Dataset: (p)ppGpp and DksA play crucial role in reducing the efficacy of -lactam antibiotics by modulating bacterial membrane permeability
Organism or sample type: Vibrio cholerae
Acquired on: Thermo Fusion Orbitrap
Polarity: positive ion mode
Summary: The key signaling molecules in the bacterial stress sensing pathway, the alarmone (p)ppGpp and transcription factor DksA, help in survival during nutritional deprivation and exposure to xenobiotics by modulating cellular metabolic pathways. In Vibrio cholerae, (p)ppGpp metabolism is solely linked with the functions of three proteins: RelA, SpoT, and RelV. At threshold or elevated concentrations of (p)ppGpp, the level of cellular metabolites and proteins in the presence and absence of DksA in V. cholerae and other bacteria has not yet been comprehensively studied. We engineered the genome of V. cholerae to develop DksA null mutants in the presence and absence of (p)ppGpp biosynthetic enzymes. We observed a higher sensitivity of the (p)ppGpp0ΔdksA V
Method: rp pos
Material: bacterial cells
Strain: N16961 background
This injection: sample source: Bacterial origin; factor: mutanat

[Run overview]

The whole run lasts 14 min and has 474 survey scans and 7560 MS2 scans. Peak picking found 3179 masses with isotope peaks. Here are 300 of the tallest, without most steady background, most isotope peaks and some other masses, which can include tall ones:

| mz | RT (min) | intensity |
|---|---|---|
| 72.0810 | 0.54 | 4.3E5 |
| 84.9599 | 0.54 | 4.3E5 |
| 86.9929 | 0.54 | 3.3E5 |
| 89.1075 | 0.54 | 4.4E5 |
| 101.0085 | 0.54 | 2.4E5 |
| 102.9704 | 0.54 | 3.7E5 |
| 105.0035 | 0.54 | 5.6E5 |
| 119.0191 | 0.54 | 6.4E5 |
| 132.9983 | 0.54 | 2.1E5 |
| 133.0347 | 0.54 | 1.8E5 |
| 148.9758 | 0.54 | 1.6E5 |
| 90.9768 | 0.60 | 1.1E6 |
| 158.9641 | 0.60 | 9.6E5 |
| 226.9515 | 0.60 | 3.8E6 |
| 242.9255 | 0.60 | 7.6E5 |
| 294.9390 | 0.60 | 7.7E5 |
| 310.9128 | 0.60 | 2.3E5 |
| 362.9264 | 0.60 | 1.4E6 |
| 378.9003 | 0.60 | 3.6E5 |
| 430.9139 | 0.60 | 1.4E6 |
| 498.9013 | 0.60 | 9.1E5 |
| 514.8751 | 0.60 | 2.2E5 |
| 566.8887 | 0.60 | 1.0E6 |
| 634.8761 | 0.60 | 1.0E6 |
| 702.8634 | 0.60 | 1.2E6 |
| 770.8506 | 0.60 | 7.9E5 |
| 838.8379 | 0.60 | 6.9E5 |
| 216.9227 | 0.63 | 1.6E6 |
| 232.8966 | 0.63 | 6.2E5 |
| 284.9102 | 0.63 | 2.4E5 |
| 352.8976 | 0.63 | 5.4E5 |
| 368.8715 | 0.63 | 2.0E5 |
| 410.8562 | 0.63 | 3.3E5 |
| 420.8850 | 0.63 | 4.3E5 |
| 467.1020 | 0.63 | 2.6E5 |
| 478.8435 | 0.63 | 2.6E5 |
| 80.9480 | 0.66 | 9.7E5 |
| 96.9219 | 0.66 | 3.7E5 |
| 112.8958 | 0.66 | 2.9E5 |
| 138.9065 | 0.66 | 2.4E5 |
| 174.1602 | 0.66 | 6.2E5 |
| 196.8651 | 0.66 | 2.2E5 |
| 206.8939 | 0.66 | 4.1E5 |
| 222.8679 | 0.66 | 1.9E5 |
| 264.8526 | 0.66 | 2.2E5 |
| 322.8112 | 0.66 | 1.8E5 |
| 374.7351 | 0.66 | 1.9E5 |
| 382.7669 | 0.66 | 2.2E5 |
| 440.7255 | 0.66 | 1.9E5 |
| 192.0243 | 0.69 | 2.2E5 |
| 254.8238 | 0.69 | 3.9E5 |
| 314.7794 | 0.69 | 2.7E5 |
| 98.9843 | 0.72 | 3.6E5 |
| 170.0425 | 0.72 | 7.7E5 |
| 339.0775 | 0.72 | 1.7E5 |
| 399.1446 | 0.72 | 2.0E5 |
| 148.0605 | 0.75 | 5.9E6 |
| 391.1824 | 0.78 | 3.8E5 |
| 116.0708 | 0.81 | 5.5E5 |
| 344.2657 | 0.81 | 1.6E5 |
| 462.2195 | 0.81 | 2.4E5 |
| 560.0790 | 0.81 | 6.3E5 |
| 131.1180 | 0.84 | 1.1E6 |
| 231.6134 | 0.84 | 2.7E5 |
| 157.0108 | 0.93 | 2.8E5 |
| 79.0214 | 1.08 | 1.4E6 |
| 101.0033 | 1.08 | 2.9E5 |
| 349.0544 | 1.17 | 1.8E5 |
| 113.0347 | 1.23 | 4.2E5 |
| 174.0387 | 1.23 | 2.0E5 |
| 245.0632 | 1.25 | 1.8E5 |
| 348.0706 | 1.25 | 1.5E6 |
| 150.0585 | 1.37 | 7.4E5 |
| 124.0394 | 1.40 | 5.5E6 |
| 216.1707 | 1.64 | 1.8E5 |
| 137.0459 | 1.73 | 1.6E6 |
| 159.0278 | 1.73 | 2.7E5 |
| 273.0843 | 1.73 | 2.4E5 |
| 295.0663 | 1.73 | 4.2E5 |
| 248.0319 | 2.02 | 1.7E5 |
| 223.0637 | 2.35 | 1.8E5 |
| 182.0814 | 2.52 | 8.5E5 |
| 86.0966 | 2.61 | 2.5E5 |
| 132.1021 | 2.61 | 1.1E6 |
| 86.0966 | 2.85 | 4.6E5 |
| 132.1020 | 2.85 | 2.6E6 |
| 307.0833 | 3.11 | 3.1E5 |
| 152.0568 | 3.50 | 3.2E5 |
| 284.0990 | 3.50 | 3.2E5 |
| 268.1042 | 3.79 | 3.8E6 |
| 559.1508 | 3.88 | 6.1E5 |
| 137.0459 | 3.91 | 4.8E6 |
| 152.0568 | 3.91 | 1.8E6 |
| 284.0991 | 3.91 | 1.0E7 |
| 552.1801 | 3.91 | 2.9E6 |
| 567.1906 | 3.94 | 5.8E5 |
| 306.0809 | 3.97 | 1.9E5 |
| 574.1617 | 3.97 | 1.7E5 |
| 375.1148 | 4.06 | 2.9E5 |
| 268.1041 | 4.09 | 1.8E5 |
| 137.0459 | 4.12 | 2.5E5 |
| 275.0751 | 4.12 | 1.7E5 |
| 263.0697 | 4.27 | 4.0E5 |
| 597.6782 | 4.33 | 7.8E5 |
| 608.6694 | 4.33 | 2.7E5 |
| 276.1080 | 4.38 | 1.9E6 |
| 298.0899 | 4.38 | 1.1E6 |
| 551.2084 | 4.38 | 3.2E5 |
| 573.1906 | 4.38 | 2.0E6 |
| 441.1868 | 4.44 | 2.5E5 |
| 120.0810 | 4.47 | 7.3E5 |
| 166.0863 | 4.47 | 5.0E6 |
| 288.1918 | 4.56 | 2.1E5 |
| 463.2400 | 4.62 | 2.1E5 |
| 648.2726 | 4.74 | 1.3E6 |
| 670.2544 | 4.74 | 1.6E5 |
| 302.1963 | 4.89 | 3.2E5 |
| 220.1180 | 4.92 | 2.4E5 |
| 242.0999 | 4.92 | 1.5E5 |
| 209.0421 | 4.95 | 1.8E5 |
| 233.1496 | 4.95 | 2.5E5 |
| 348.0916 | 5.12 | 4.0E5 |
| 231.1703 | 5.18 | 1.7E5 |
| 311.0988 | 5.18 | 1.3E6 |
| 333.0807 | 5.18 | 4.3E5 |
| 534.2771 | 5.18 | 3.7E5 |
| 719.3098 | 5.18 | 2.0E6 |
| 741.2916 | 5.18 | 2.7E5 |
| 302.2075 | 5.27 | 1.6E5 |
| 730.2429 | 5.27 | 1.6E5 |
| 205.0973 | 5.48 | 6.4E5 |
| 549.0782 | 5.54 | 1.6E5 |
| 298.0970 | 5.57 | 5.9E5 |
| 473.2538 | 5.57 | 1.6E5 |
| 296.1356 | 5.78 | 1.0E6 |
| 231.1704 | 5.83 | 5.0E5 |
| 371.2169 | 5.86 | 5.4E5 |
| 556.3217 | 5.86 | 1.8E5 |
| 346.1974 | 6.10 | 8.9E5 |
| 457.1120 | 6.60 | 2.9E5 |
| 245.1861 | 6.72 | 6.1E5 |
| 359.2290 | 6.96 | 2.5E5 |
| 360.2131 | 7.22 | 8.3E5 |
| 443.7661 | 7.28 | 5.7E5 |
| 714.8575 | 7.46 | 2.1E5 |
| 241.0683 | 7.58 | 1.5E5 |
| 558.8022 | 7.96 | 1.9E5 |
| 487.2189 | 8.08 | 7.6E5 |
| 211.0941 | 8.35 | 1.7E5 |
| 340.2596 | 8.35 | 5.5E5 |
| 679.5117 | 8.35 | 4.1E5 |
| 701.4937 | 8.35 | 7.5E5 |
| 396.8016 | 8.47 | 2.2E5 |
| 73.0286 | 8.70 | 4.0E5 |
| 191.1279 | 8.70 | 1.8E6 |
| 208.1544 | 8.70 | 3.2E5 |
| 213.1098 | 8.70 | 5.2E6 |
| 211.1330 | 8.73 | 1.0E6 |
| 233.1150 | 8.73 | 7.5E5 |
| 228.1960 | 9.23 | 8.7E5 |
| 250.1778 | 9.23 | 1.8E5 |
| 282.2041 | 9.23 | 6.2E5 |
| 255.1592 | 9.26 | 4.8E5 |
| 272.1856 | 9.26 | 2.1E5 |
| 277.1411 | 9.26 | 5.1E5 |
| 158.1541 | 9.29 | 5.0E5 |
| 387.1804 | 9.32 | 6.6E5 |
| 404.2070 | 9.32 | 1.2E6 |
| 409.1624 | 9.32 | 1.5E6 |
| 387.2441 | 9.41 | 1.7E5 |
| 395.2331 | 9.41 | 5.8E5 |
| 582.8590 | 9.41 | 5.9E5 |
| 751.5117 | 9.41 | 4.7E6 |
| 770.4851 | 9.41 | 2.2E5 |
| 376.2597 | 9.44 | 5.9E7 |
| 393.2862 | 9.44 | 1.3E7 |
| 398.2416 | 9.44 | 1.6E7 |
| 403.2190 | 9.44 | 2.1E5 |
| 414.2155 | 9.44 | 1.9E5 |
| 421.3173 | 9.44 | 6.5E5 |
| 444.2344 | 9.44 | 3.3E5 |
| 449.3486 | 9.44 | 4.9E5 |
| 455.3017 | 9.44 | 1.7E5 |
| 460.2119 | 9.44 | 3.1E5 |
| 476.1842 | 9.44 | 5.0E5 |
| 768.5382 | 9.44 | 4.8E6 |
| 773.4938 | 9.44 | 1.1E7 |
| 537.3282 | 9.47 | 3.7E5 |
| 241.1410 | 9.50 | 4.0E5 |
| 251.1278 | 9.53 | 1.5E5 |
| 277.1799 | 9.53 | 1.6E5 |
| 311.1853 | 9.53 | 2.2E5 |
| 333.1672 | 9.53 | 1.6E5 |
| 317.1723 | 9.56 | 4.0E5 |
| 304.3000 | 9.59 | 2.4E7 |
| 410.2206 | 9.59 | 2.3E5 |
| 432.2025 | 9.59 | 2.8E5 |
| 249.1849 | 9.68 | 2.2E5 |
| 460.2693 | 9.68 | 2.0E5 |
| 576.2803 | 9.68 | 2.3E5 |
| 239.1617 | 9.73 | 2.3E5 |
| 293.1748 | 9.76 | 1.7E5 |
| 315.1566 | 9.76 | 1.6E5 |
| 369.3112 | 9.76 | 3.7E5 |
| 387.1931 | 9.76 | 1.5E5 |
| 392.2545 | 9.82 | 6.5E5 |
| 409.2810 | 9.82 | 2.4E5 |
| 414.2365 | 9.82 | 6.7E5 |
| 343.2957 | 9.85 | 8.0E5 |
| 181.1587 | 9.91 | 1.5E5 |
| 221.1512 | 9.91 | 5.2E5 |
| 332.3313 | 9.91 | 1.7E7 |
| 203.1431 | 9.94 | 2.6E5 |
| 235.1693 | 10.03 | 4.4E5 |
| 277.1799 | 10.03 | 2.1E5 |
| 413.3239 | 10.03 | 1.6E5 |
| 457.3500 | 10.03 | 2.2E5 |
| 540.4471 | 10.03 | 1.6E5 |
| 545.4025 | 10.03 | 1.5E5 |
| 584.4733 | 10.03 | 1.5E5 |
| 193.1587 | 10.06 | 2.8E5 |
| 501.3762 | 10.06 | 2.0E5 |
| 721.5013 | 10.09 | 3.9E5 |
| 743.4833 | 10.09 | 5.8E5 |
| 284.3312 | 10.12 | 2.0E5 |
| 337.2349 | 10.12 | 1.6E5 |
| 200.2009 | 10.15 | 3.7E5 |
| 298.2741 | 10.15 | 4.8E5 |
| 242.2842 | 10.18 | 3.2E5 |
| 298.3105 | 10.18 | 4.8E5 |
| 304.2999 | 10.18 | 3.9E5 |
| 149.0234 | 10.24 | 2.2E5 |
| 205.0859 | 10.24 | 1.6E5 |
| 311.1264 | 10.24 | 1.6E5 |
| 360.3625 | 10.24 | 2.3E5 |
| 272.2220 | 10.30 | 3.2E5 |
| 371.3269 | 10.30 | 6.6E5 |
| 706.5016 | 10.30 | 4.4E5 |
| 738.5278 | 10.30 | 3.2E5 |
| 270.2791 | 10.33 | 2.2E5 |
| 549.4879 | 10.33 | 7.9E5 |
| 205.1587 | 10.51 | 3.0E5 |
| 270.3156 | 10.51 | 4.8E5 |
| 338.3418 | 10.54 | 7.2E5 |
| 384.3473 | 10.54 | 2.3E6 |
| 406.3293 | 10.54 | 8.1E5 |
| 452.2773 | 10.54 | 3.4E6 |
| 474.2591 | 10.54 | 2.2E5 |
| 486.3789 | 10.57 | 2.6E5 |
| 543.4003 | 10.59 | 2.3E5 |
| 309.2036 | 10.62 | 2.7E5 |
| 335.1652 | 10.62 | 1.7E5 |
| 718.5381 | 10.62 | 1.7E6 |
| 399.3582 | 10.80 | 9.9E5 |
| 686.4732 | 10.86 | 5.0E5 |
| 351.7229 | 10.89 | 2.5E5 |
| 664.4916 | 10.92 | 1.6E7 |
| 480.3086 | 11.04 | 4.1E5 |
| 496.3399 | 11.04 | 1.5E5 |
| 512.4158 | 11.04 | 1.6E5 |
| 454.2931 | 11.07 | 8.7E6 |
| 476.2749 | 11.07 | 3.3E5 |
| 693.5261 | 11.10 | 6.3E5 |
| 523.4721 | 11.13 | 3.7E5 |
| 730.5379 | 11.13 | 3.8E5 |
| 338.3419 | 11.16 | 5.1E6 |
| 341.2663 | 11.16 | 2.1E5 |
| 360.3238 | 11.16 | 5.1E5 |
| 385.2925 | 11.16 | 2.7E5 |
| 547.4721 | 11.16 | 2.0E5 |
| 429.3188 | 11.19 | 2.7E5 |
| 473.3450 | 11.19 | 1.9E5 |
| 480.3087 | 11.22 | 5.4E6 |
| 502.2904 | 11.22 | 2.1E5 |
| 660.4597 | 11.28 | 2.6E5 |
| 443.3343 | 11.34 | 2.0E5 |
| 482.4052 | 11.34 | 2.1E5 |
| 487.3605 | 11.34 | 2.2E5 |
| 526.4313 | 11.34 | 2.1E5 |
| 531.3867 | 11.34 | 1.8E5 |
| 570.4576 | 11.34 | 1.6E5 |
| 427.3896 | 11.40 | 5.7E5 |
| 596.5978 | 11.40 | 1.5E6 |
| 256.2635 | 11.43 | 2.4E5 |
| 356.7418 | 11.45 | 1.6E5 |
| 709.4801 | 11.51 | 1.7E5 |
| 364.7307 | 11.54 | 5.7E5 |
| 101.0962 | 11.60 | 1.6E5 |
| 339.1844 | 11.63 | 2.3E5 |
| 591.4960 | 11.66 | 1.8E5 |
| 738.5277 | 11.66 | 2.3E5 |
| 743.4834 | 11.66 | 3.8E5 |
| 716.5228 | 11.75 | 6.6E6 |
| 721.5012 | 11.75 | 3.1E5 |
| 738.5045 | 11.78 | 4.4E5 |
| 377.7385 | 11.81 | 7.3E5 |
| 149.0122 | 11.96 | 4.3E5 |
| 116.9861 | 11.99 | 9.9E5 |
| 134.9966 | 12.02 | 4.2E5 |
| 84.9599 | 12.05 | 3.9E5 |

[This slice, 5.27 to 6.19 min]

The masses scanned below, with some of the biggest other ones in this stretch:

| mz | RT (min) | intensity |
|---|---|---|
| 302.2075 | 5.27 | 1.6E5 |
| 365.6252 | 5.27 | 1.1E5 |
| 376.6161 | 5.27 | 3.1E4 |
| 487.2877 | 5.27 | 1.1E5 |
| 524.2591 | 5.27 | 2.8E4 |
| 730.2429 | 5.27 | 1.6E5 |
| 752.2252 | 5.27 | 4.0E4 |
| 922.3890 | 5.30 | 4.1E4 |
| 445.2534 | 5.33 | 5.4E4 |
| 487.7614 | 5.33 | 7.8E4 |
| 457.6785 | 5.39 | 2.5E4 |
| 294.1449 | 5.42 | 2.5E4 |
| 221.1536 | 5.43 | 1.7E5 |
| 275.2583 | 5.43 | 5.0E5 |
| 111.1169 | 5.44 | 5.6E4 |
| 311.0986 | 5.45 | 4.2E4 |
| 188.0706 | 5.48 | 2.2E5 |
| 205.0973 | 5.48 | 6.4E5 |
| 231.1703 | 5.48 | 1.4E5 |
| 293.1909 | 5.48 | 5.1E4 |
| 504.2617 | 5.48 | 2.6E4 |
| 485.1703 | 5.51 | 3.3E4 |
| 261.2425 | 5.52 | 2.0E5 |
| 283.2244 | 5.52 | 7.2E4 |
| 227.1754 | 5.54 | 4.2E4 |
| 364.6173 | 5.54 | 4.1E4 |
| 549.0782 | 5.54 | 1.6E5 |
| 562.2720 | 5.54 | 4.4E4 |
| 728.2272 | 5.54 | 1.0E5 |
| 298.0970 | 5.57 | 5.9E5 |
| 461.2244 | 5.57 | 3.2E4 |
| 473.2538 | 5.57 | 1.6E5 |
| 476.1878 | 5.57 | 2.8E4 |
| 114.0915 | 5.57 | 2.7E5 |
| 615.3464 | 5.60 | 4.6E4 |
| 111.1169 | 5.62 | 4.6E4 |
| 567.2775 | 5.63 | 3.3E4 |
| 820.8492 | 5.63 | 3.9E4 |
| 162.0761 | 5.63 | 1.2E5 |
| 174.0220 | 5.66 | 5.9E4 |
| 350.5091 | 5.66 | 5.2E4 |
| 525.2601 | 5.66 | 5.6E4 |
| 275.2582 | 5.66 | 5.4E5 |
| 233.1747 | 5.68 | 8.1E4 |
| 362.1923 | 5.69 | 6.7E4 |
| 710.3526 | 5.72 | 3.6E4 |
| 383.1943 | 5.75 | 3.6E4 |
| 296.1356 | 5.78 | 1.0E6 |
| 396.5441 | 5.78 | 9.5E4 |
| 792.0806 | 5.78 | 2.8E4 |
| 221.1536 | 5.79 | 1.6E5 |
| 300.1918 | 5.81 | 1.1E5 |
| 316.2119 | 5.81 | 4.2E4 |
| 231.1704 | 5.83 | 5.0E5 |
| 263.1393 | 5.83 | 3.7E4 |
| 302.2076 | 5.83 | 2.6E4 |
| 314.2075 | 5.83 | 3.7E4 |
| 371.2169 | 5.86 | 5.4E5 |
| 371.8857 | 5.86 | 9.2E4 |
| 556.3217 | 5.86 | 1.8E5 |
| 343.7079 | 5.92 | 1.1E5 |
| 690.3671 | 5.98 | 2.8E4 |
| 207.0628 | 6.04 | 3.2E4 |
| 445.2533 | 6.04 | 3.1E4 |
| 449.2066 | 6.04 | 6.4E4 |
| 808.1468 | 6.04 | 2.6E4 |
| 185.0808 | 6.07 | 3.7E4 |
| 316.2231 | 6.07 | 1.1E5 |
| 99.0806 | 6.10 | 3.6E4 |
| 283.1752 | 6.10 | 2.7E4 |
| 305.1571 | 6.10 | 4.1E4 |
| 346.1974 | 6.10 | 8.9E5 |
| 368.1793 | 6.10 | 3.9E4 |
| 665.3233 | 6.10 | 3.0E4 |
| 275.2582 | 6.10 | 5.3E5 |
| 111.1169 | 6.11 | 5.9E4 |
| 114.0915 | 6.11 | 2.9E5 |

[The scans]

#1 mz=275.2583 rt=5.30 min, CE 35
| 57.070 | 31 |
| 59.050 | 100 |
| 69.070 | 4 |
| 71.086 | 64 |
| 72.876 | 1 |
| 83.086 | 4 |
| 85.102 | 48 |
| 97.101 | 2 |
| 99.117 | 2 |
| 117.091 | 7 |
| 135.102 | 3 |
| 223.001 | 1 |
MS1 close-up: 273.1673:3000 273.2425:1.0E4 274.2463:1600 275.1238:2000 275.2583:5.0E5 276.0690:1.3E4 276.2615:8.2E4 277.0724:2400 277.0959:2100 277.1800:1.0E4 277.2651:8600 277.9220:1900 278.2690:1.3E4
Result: Ion C16H35O3+, likely [M+H]+ of C16H34O3; structure open.
Ranked candidates for C16H34O3 [M+H]+: 1-(1-decoxypropan-2-yloxy)propan-2-ol, CCCCCCCCCCOCC(C)OCC(C)O 0.11; CC(C)CCCC(C)CCOCC(C)OCC(C)O (in silico) 0.08; none of these 0.81
Peaks: 117.091 C6H13O2+; 85.102 C6H13+; 71.086 C5H11+; 59.050 C3H7O+; 57.070 C4H9+

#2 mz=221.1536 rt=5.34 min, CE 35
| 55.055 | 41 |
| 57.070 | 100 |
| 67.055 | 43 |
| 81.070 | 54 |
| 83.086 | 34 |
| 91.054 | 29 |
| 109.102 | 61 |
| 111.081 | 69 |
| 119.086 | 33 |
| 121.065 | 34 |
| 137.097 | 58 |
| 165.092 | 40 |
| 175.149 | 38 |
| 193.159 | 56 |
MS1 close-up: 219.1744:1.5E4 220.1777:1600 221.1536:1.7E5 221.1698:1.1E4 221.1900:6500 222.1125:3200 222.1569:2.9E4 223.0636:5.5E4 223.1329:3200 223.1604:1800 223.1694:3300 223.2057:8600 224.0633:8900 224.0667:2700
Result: The ion is C14H21O2+.
Peaks: 193.159 C13H21O+ loss of CO; 175.149 C13H19+ loss of CH2O2; 165.092 C10H13O2+ loss of C4H8; 137.097 C9H13O+ loss of C5H8O; 121.065 C8H9O+; 119.086 C9H11+; 111.081 C7H11O+; 109.102 C8H13+; 91.054 C7H7+; 83.086 C6H11+; 81.070 C6H9+; 67.055 C5H7+; 57.070 C4H9+; 55.055 C4H7+

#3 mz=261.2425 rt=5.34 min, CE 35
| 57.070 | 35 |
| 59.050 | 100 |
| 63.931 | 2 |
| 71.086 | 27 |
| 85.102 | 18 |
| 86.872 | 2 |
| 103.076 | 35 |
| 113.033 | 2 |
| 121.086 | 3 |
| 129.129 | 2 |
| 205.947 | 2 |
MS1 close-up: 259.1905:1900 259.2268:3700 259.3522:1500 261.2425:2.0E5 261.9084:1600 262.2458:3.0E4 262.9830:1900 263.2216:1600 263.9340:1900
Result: Ion C15H33O3+, likely [M+H]+ of C15H32O3; structure open. Likely class: Organooxygen compounds.
Ranked candidates for C15H32O3 [M+H]+: 1-[2-(2-methoxyethoxy)ethoxy]decane, CCCCCCCCCCOCCOCCOC 0.45; none of these 0.55
Peaks: 103.076 C5H11O2+; 85.102 C6H13+; 71.086 C5H11+; 59.050 C3H7O+; 57.070 C4H9+

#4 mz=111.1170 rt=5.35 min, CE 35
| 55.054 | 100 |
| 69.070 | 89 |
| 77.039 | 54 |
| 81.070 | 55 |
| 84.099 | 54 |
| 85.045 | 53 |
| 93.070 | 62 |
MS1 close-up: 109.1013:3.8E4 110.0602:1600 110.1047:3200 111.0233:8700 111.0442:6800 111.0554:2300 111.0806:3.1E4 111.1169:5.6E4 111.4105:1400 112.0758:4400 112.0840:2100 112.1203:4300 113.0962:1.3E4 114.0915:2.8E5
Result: The ion is C8H15+.
Peaks: 81.070 C6H9+ loss of C2H6; 69.070 C5H9+ loss of C3H6; 55.054 C4H7+ loss of C4H8

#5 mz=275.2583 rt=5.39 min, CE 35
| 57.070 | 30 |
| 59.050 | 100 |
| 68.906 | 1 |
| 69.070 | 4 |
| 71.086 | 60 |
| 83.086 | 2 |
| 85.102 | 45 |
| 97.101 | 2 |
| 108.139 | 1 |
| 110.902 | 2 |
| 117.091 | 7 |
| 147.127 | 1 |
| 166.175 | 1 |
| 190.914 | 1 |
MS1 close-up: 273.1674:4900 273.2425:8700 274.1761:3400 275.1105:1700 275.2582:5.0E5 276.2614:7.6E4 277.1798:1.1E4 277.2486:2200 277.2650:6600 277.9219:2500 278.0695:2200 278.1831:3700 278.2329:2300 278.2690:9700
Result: Ion C16H35O3+, likely [M+H]+ of C16H34O3; structure open.
Ranked candidates for C16H34O3 [M+H]+: 1-(1-decoxypropan-2-yloxy)propan-2-ol, CCCCCCCCCCOCC(C)OCC(C)O 0.11; CC(C)CCCC(C)CCOCC(C)OCC(C)O (in silico) 0.08; none of these 0.81
Peaks: 117.091 C6H13O2+; 85.102 C6H13+; 71.086 C5H11+; 69.070 C5H9+; 59.050 C3H7O+; 57.070 C4H9+

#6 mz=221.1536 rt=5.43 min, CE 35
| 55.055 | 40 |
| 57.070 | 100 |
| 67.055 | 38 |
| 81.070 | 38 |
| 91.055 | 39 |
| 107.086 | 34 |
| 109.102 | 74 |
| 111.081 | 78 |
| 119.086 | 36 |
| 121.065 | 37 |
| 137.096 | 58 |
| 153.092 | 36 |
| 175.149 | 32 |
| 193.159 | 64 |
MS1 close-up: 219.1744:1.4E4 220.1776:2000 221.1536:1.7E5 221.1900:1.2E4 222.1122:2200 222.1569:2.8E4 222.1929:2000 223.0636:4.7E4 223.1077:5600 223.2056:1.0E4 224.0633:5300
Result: The ion is C14H21O2+.
Peaks: 193.159 C13H21O+ loss of CO; 175.149 C13H19+ loss of CH2O2; 153.092 C9H13O2+ loss of C5H8; 137.096 C9H13O+ loss of C5H8O; 121.065 C8H9O+; 119.086 C9H11+; 111.081 C7H11O+; 109.102 C8H13+; 107.086 C8H11+; 91.055 C7H7+; 81.070 C6H9+; 67.055 C5H7+; 57.070 C4H9+; 55.055 C4H7+

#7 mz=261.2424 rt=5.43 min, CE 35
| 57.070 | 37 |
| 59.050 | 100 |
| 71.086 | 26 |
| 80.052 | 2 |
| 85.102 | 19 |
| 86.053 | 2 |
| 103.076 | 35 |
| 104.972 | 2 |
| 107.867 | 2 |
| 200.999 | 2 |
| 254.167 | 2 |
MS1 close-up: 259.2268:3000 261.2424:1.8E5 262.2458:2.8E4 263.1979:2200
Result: Ion C15H33O3+, likely [M+H]+ of C15H32O3; structure open. Likely class: Organooxygen compounds.
Ranked candidates for C15H32O3 [M+H]+: 1-[2-(2-methoxyethoxy)ethoxy]decane, CCCCCCCCCCOCCOCCOC 0.45; none of these 0.55
Peaks: 103.076 C5H11O2+; 85.102 C6H13+; 71.086 C5H11+; 59.050 C3H7O+; 57.070 C4H9+

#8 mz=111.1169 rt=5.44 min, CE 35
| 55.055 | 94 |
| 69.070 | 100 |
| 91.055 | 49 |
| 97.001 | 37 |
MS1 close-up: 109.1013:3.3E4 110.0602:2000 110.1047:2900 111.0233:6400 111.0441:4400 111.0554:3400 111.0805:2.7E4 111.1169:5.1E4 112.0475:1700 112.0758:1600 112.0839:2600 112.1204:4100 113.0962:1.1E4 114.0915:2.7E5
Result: The ion is C8H15+.
Peaks: 69.070 C5H9+ loss of C3H6; 55.055 C4H7+ loss of C4H8

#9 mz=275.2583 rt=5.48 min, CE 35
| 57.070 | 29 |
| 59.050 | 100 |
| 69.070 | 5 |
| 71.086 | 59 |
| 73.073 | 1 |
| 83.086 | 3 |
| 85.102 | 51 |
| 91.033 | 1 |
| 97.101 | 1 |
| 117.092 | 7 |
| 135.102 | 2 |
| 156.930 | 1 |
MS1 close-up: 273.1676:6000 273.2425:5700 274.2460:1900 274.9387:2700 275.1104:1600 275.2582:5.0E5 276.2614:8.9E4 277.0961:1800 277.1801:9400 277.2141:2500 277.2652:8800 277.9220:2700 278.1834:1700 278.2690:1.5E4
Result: Ion C16H35O3+, likely [M+H]+ of C16H34O3; structure open.
Ranked candidates for C16H34O3 [M+H]+: 1-(1-decoxypropan-2-yloxy)propan-2-ol, CCCCCCCCCCOCC(C)OCC(C)O 0.11; CC(C)CCCC(C)CCOCC(C)OCC(C)O (in silico) 0.08; none of these 0.81
Peaks: 117.092 C6H13O2+; 85.102 C6H13+; 71.086 C5H11+; 69.070 C5H9+; 59.050 C3H7O+; 57.070 C4H9+

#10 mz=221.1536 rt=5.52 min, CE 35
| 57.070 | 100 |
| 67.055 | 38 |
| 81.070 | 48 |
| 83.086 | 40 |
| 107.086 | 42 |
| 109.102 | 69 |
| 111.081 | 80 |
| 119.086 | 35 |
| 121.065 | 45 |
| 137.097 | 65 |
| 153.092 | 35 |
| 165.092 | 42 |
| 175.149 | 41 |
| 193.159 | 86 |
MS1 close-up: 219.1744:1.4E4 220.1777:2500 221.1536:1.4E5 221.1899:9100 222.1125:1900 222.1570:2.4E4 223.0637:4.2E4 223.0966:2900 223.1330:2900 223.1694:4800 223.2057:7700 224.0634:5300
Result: The ion is C14H21O2+.
Peaks: 193.159 C13H21O+ loss of CO; 175.149 C13H19+ loss of CH2O2; 165.092 C10H13O2+ loss of C4H8; 153.092 C9H13O2+ loss of C5H8; 137.097 C9H13O+ loss of C5H8O; 121.065 C8H9O+; 119.086 C9H11+; 111.081 C7H11O+; 109.102 C8H13+; 107.086 C8H11+; 83.086 C6H11+; 81.070 C6H9+; 67.055 C5H7+; 57.070 C4H9+

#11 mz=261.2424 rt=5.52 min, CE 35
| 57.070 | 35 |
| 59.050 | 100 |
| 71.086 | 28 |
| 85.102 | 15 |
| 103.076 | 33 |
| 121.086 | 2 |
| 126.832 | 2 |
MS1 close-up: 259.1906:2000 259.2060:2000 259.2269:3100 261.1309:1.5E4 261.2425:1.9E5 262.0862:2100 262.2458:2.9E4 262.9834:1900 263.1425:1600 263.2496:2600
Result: Ion C15H33O3+, likely [M+H]+ of C15H32O3; structure open. Likely class: Organooxygen compounds.
Ranked candidates for C15H32O3 [M+H]+: 1-[2-(2-methoxyethoxy)ethoxy]decane, CCCCCCCCCCOCCOCCOC 0.45; none of these 0.55
Peaks: 103.076 C5H11O2+; 85.102 C6H13+; 71.086 C5H11+; 59.050 C3H7O+; 57.070 C4H9+

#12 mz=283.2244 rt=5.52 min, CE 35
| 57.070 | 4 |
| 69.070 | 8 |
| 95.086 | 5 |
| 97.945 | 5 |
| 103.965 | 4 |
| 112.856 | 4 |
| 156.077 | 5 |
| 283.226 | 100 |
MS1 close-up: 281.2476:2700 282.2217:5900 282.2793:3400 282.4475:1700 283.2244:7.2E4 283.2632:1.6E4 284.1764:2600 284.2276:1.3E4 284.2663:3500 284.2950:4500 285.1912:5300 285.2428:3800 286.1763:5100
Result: Ion C15H32NaO3+, likely [M+Na]+ of C15H32O3; structure open. Likely class: Organooxygen compounds. Another ion of the same compound would help confirm this.
Peaks: 283.226 C15H32NaO3+ (precursor); 95.086 C7H11+; 69.070 C5H9+; 57.070 C4H9+

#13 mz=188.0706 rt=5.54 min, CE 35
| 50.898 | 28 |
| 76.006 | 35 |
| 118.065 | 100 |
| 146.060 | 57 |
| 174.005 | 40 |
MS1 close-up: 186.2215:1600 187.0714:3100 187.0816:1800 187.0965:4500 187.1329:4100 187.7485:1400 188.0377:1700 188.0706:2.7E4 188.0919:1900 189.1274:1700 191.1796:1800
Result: The ion is C11H10NO2+.
Peaks: 146.060 C9H8NO+ loss of C2H2O; 118.065 C8H8N+ loss of C3H2O2

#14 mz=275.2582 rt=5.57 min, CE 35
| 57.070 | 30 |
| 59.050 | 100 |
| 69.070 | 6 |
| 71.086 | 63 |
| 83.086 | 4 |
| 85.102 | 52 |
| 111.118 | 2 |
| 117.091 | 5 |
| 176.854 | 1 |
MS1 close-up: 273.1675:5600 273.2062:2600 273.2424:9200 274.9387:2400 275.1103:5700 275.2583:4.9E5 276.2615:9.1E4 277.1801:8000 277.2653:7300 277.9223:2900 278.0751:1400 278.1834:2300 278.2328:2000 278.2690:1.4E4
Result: Ion C16H35O3+, likely [M+H]+ of C16H34O3; structure open.
Ranked candidates for C16H34O3 [M+H]+: 1-(1-decoxypropan-2-yloxy)propan-2-ol, CCCCCCCCCCOCC(C)OCC(C)O 0.11; CC(C)CCCC(C)CCOCC(C)OCC(C)O (in silico) 0.08; none of these 0.81
Peaks: 117.091 C6H13O2+; 85.102 C6H13+; 71.086 C5H11+; 69.070 C5H9+; 59.050 C3H7O+; 57.070 C4H9+

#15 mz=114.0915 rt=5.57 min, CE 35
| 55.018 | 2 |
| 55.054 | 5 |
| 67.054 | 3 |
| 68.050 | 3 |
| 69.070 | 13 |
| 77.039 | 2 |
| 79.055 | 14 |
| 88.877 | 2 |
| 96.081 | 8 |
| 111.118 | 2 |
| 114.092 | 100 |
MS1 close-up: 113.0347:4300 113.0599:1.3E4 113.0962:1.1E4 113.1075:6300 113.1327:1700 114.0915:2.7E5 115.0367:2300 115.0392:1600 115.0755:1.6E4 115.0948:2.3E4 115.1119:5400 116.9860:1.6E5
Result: The ion is C6H12NO+.
Peaks: 114.092 C6H12NO+ (precursor); 96.081 C6H10N+ loss of H2O; 79.055 C6H7+ loss of H2O + NH3; 69.070 C5H9+ loss of CH3NO; 68.050 C4H6N+ loss of C2H6O; 67.054 C5H7+ loss of CH5NO; 55.054 C4H7+ loss of C2H5NO; 55.018 C3H3O+ loss of C3H9N

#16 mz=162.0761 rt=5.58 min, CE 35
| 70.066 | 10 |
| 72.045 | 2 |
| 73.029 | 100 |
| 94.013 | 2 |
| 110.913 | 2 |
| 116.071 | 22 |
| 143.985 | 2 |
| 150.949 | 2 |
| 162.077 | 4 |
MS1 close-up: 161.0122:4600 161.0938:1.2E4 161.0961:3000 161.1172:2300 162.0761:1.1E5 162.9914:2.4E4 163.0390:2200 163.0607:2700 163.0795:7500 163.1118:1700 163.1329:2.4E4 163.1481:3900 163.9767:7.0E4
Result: The ion is C6H12NO4+.
Peaks: 162.077 C6H12NO4+ (precursor); 116.071 C5H10NO2+ loss of CH2O2; 73.029 C3H5O2+ loss of C3H7NO2; 70.066 C4H8N+ loss of C2H4O4

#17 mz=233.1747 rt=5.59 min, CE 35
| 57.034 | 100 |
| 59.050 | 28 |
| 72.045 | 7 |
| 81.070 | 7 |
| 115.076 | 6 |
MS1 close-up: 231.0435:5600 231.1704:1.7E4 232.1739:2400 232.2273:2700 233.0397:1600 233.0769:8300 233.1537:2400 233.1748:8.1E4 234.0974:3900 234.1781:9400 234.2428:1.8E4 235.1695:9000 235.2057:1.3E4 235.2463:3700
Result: The ion is C12H25O4+.
Ranked candidates: C=CCOCC(C)OCC(C)OCC(C)O as [M+H]+ 0.05; Tetrapropylene glycol, CC(O)COC(C)COC(C)COC(C)CO as [M+H-H2O]+ 0.05; none of these 0.90
Peaks: 115.076 C6H11O2+; 81.070 C6H9+; 59.050 C3H7O+; 57.034 C3H5O+

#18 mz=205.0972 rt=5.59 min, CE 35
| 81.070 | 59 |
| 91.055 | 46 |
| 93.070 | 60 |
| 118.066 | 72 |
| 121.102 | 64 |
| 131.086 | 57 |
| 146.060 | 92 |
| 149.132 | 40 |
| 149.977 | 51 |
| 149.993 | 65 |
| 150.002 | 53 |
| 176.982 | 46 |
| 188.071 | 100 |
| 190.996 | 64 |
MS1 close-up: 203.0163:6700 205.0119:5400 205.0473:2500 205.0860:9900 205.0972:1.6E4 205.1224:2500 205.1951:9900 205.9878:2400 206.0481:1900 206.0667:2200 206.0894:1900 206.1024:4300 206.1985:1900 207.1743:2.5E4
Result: The ion is C11H13N2O2+.
Ranked candidates for C11H12N2O2 [M+H]+: Tryptophan, NC(Cc1c[nH]c2ccccc12)C(=O)O 0.13; 2-acetamido-3-phenylprop-2-enamide, CC(=O)NC(=Cc1ccccc1)C(N)=O 0.05; none of these 0.82
Peaks: 188.071 C11H10NO2+ loss of NH3; 146.060 C9H8NO+ loss of C2H5NO; 131.086 C10H11+ loss of CH2N2O2; 121.102 C9H13+ loss of C2N2O2; 118.066 C8H8N+ loss of C3H5NO2; 93.070 C7H9+; 91.055 C7H7+; 81.070 C6H9+

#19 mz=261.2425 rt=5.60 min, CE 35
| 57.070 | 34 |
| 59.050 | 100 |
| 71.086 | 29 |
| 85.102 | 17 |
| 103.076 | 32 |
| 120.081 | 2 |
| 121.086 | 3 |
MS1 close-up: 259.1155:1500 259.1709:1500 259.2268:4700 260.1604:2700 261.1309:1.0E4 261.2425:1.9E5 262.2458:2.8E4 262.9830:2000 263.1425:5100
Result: Ion C15H33O3+, likely [M+H]+ of C15H32O3; structure open. Likely class: Organooxygen compounds.
Ranked candidates for C15H32O3 [M+H]+: 1-[2-(2-methoxyethoxy)ethoxy]decane, CCCCCCCCCCOCCOCCOC 0.45; none of these 0.55
Peaks: 103.076 C5H11O2+; 85.102 C6H13+; 71.086 C5H11+; 59.050 C3H7O+; 57.070 C4H9+

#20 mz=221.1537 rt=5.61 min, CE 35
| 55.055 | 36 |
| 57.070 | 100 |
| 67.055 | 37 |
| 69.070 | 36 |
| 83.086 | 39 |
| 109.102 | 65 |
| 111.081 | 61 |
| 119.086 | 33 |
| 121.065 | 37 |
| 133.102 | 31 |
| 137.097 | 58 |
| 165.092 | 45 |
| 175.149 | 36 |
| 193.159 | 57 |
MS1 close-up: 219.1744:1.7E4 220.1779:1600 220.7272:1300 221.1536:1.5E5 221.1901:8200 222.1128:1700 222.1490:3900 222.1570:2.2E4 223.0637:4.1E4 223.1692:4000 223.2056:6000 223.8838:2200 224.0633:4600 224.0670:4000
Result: The ion is C14H21O2+.
Peaks: 193.159 C13H21O+ loss of CO; 175.149 C13H19+ loss of CH2O2; 165.092 C10H13O2+ loss of C4H8; 137.097 C9H13O+ loss of C5H8O; 133.102 C10H13+ loss of C4H8O2; 121.065 C8H9O+; 119.086 C9H11+; 111.081 C7H11O+; 109.102 C8H13+; 83.086 C6H11+; 69.070 C5H9+; 67.055 C5H7+; 57.070 C4H9+; 55.055 C4H7+

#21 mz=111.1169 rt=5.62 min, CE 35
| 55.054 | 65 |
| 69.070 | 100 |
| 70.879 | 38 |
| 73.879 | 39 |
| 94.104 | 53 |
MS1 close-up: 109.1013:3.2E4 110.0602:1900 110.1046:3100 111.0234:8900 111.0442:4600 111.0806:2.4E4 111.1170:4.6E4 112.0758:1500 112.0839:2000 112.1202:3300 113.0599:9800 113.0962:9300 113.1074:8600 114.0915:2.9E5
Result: The ion is C8H15+.
Peaks: 69.070 C5H9+ loss of C3H6; 55.054 C4H7+ loss of C4H8

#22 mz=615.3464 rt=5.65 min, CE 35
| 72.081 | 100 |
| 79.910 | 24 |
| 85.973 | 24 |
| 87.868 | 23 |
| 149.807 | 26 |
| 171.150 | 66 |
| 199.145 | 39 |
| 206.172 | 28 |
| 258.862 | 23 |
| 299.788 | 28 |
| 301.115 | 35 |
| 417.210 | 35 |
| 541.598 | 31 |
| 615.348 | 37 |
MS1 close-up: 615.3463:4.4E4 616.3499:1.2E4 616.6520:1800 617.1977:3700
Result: Low-mass fragments fit 171.150 C9H19N2O+, 72.081 C4H10N+. No confident formula. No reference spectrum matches.

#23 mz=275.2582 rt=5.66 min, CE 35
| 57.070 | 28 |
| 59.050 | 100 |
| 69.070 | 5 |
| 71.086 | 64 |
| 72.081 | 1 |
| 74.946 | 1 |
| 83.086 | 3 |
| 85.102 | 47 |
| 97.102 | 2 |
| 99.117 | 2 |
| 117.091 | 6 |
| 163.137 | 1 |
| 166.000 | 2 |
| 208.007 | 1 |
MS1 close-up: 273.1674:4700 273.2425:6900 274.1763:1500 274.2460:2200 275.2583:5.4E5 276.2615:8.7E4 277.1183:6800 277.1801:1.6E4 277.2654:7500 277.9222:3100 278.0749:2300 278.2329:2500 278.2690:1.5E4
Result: Ion C16H35O3+, likely [M+H]+ of C16H34O3; structure open.
Ranked candidates for C16H34O3 [M+H]+: 1-(1-decoxypropan-2-yloxy)propan-2-ol, CCCCCCCCCCOCC(C)OCC(C)O 0.11; CC(C)CCCC(C)CCOCC(C)OCC(C)O (in silico) 0.08; none of these 0.81
Peaks: 117.091 C6H13O2+; 85.102 C6H13+; 71.086 C5H11+; 69.070 C5H9+; 59.050 C3H7O+; 57.070 C4H9+

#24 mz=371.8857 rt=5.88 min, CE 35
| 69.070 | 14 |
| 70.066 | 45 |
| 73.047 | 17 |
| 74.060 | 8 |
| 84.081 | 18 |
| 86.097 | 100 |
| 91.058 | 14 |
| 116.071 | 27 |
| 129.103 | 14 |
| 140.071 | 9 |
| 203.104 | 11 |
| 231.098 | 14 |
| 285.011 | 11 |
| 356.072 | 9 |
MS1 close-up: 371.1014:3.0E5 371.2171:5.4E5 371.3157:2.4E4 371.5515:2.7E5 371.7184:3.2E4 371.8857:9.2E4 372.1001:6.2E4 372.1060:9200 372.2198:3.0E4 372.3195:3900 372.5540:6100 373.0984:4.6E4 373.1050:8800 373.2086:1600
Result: Low-mass fragments fit 140.071 C7H10NO2+, 129.103 C6H13N2O+, 116.071 C5H10NO2+, 86.097 C5H12N+, 84.081 C5H10N+, 74.060 C3H8NO+, 70.066 C4H8N+, 69.070 C5H9+. No confident formula. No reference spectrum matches. The spectrum may be mixed.

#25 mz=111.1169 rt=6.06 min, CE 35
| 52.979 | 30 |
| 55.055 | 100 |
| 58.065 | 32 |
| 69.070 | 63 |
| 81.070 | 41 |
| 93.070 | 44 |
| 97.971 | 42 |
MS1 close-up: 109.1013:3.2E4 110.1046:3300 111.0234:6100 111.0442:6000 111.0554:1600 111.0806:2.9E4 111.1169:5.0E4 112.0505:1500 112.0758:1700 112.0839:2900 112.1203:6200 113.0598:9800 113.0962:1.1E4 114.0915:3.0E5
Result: The ion is C8H15+.
Peaks: 81.070 C6H9+ loss of C2H6; 69.070 C5H9+ loss of C3H6; 55.055 C4H7+ loss of C4H8

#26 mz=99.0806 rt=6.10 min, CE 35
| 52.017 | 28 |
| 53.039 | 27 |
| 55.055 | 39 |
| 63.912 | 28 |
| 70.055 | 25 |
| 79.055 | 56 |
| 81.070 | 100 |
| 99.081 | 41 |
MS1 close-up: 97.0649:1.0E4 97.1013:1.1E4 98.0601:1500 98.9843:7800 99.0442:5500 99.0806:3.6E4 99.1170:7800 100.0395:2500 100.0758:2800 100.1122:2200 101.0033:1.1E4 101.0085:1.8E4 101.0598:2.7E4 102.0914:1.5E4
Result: The ion is C6H11O+. Possibly formed in the source.
Peaks: 99.081 C6H11O+ (precursor); 81.070 C6H9+ loss of H2O; 55.055 C4H7+ loss of C2H4O; 53.039 C4H5+ loss of C2H6O

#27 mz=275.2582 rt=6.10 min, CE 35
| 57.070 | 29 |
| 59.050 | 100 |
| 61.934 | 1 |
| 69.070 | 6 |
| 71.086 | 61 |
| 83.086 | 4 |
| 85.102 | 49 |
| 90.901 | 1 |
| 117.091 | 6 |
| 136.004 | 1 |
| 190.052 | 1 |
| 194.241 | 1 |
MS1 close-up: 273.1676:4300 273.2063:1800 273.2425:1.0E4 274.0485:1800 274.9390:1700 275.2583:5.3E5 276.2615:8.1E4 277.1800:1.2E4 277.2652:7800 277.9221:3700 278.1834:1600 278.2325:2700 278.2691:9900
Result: Ion C16H35O3+, likely [M+H]+ of C16H34O3; structure open.
Ranked candidates for C16H34O3 [M+H]+: 1-(1-decoxypropan-2-yloxy)propan-2-ol, CCCCCCCCCCOCC(C)OCC(C)O 0.11; CC(C)CCCC(C)CCOCC(C)OCC(C)O (in silico) 0.08; none of these 0.81
Peaks: 117.091 C6H13O2+; 85.102 C6H13+; 71.086 C5H11+; 69.070 C5H9+; 59.050 C3H7O+; 57.070 C4H9+

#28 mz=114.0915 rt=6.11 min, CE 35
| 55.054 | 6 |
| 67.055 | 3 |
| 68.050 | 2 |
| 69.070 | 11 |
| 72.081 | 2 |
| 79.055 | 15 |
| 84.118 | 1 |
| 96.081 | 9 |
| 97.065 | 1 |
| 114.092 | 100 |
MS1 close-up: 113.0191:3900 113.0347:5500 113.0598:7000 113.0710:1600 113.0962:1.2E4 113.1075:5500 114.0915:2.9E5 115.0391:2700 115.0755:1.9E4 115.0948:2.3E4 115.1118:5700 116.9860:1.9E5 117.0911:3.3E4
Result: The ion is C6H12NO+.
Peaks: 114.092 C6H12NO+ (precursor); 97.065 C6H9O+ loss of NH3; 96.081 C6H10N+ loss of H2O; 79.055 C6H7+ loss of H2O + NH3; 72.081 C4H10N+ loss of C2H2O; 69.070 C5H9+ loss of CH3NO; 68.050 C4H6N+ loss of C2H6O; 67.055 C5H7+ loss of CH5NO; 55.054 C4H7+ loss of C2H5NO

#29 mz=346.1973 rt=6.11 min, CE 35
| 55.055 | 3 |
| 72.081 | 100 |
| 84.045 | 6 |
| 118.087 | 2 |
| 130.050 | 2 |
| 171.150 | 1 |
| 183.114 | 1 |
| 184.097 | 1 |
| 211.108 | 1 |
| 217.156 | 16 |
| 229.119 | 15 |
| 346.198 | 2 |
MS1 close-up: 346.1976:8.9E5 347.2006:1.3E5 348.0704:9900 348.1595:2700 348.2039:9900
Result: Tentatively Val-Glu-Val, CC(C)C(N)C(=O)NC(CCC(=O)O)C(=O)NC(C(=O)O)C(C)C or a related isomer (C15H27N3O6, [M+H]+). Likely class: Carboxylic acids and derivatives.
Peaks: 346.198 C15H28N3O6+ (precursor); 229.119 C10H17N2O4+; 217.156 C10H21N2O3+; 84.045 C4H6NO+; 72.081 C4H10N+

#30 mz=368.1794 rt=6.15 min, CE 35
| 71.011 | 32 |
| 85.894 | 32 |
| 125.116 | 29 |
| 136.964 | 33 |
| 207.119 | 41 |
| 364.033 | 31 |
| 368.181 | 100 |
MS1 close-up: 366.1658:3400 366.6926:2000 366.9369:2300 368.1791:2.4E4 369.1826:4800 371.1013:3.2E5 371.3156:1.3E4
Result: Appears at about the same time as scan 29, and the two masses fit one molecule, C15H27N3O6, as [M+H]+ there and [M+Na]+ here. That would make the ion C15H27N3NaO6+.

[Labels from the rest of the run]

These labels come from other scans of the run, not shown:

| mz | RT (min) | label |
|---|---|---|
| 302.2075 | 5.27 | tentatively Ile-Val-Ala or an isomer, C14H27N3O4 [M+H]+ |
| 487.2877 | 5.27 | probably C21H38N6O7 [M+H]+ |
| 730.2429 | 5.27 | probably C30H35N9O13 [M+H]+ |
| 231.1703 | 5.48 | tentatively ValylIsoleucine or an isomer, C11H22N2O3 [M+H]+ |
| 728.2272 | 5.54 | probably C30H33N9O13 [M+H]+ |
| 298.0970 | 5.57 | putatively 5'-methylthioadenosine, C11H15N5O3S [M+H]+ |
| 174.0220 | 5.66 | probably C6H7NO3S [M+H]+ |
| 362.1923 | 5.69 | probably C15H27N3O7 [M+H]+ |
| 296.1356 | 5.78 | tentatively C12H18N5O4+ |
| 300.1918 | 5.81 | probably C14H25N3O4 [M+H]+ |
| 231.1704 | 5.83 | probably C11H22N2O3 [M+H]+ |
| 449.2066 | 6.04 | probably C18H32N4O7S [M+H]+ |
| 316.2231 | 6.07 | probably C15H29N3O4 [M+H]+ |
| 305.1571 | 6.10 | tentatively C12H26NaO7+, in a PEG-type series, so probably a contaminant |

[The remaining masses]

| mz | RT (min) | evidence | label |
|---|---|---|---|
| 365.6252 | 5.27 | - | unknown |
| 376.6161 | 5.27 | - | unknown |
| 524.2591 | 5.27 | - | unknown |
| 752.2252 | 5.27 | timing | probably [M+Na]+ of the molecule that gives 730.2429 (C30H35N9O13) |
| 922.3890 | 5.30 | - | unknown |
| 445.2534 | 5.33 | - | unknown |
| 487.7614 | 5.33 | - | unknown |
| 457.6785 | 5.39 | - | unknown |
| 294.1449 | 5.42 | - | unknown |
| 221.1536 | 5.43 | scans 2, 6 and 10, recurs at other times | C14H21O2+ (perhaps background, or a peak's tail) |
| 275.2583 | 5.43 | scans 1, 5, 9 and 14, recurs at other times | probably C16H34O3 [M+H]+ (perhaps background, or a peak's tail) |
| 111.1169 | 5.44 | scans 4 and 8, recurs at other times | C8H15+ (perhaps background, or a peak's tail) |
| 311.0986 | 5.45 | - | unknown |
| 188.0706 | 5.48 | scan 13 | C11H10NO2+ |
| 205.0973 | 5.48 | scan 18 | C11H13N2O2+ |
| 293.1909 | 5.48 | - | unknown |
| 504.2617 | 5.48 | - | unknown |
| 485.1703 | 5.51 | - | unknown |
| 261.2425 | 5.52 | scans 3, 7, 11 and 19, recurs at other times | probably C15H32O3 [M+H]+ (perhaps background, or a peak's tail) |
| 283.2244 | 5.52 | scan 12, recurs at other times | probably C15H32O3 [M+Na]+ (perhaps background, or a peak's tail) |
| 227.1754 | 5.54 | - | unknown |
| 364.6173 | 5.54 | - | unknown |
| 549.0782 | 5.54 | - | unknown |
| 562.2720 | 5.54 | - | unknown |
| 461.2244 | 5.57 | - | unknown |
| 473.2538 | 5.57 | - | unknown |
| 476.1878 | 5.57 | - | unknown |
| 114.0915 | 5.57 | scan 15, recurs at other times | C6H12NO+ (perhaps background, or a peak's tail) |
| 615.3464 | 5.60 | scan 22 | unknown |
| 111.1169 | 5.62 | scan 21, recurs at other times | C8H15+ (perhaps background, or a peak's tail) |
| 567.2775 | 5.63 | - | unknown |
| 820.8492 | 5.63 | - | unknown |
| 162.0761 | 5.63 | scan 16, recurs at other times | C6H12NO4+ (perhaps background, or a peak's tail) |
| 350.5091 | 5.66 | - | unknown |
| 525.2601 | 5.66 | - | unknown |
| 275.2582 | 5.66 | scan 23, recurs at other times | probably C16H34O3 [M+H]+ (perhaps background, or a peak's tail) |
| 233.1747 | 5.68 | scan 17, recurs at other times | C12H25O4+ (perhaps background, or a peak's tail) |
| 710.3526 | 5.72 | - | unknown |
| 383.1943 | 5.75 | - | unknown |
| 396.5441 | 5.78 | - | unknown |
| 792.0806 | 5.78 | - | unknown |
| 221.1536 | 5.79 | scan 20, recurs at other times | C14H21O2+ (perhaps background, or a peak's tail) |
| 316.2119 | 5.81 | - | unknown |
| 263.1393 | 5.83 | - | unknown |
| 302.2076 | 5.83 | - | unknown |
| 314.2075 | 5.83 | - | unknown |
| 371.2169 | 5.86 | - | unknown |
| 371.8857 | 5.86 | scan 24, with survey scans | probably an isotope peak of 371.2169 |
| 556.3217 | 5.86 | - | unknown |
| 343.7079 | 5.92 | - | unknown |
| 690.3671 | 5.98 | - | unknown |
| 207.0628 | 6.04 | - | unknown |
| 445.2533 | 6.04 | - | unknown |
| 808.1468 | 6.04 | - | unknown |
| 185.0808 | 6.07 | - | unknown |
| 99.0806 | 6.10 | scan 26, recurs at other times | C6H11O+ (perhaps background, or a peak's tail) |
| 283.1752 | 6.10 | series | likely a PEG-type polymer or detergent, one of a series with steps of C2H4O |
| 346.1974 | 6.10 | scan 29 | tentatively Val-Glu-Val or an isomer, C15H27N3O6 [M+H]+ |
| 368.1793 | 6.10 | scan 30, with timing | probably [M+Na]+ of the molecule that gives 346.1974 (tentatively Val-Glu-Val or an isomer) |
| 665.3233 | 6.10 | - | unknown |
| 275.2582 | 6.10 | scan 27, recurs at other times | probably C16H34O3 [M+H]+ (perhaps background, or a peak's tail) |
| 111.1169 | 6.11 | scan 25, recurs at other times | C8H15+ (perhaps background, or a peak's tail) |
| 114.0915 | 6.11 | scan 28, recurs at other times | C6H12NO+ (perhaps background, or a peak's tail) |

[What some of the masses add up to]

- At 5.27 min, 2 masses probably come from one molecule, C30H35N9O13: 730.2429 [M+H]+ and 752.2252 [M+Na]+.
- At 6.10 min, 2 masses probably come from one molecule, tentatively Val-Glu-Val or an isomer (C15H27N3O6): 346.1974 [M+H]+ and 368.1793 [M+Na]+.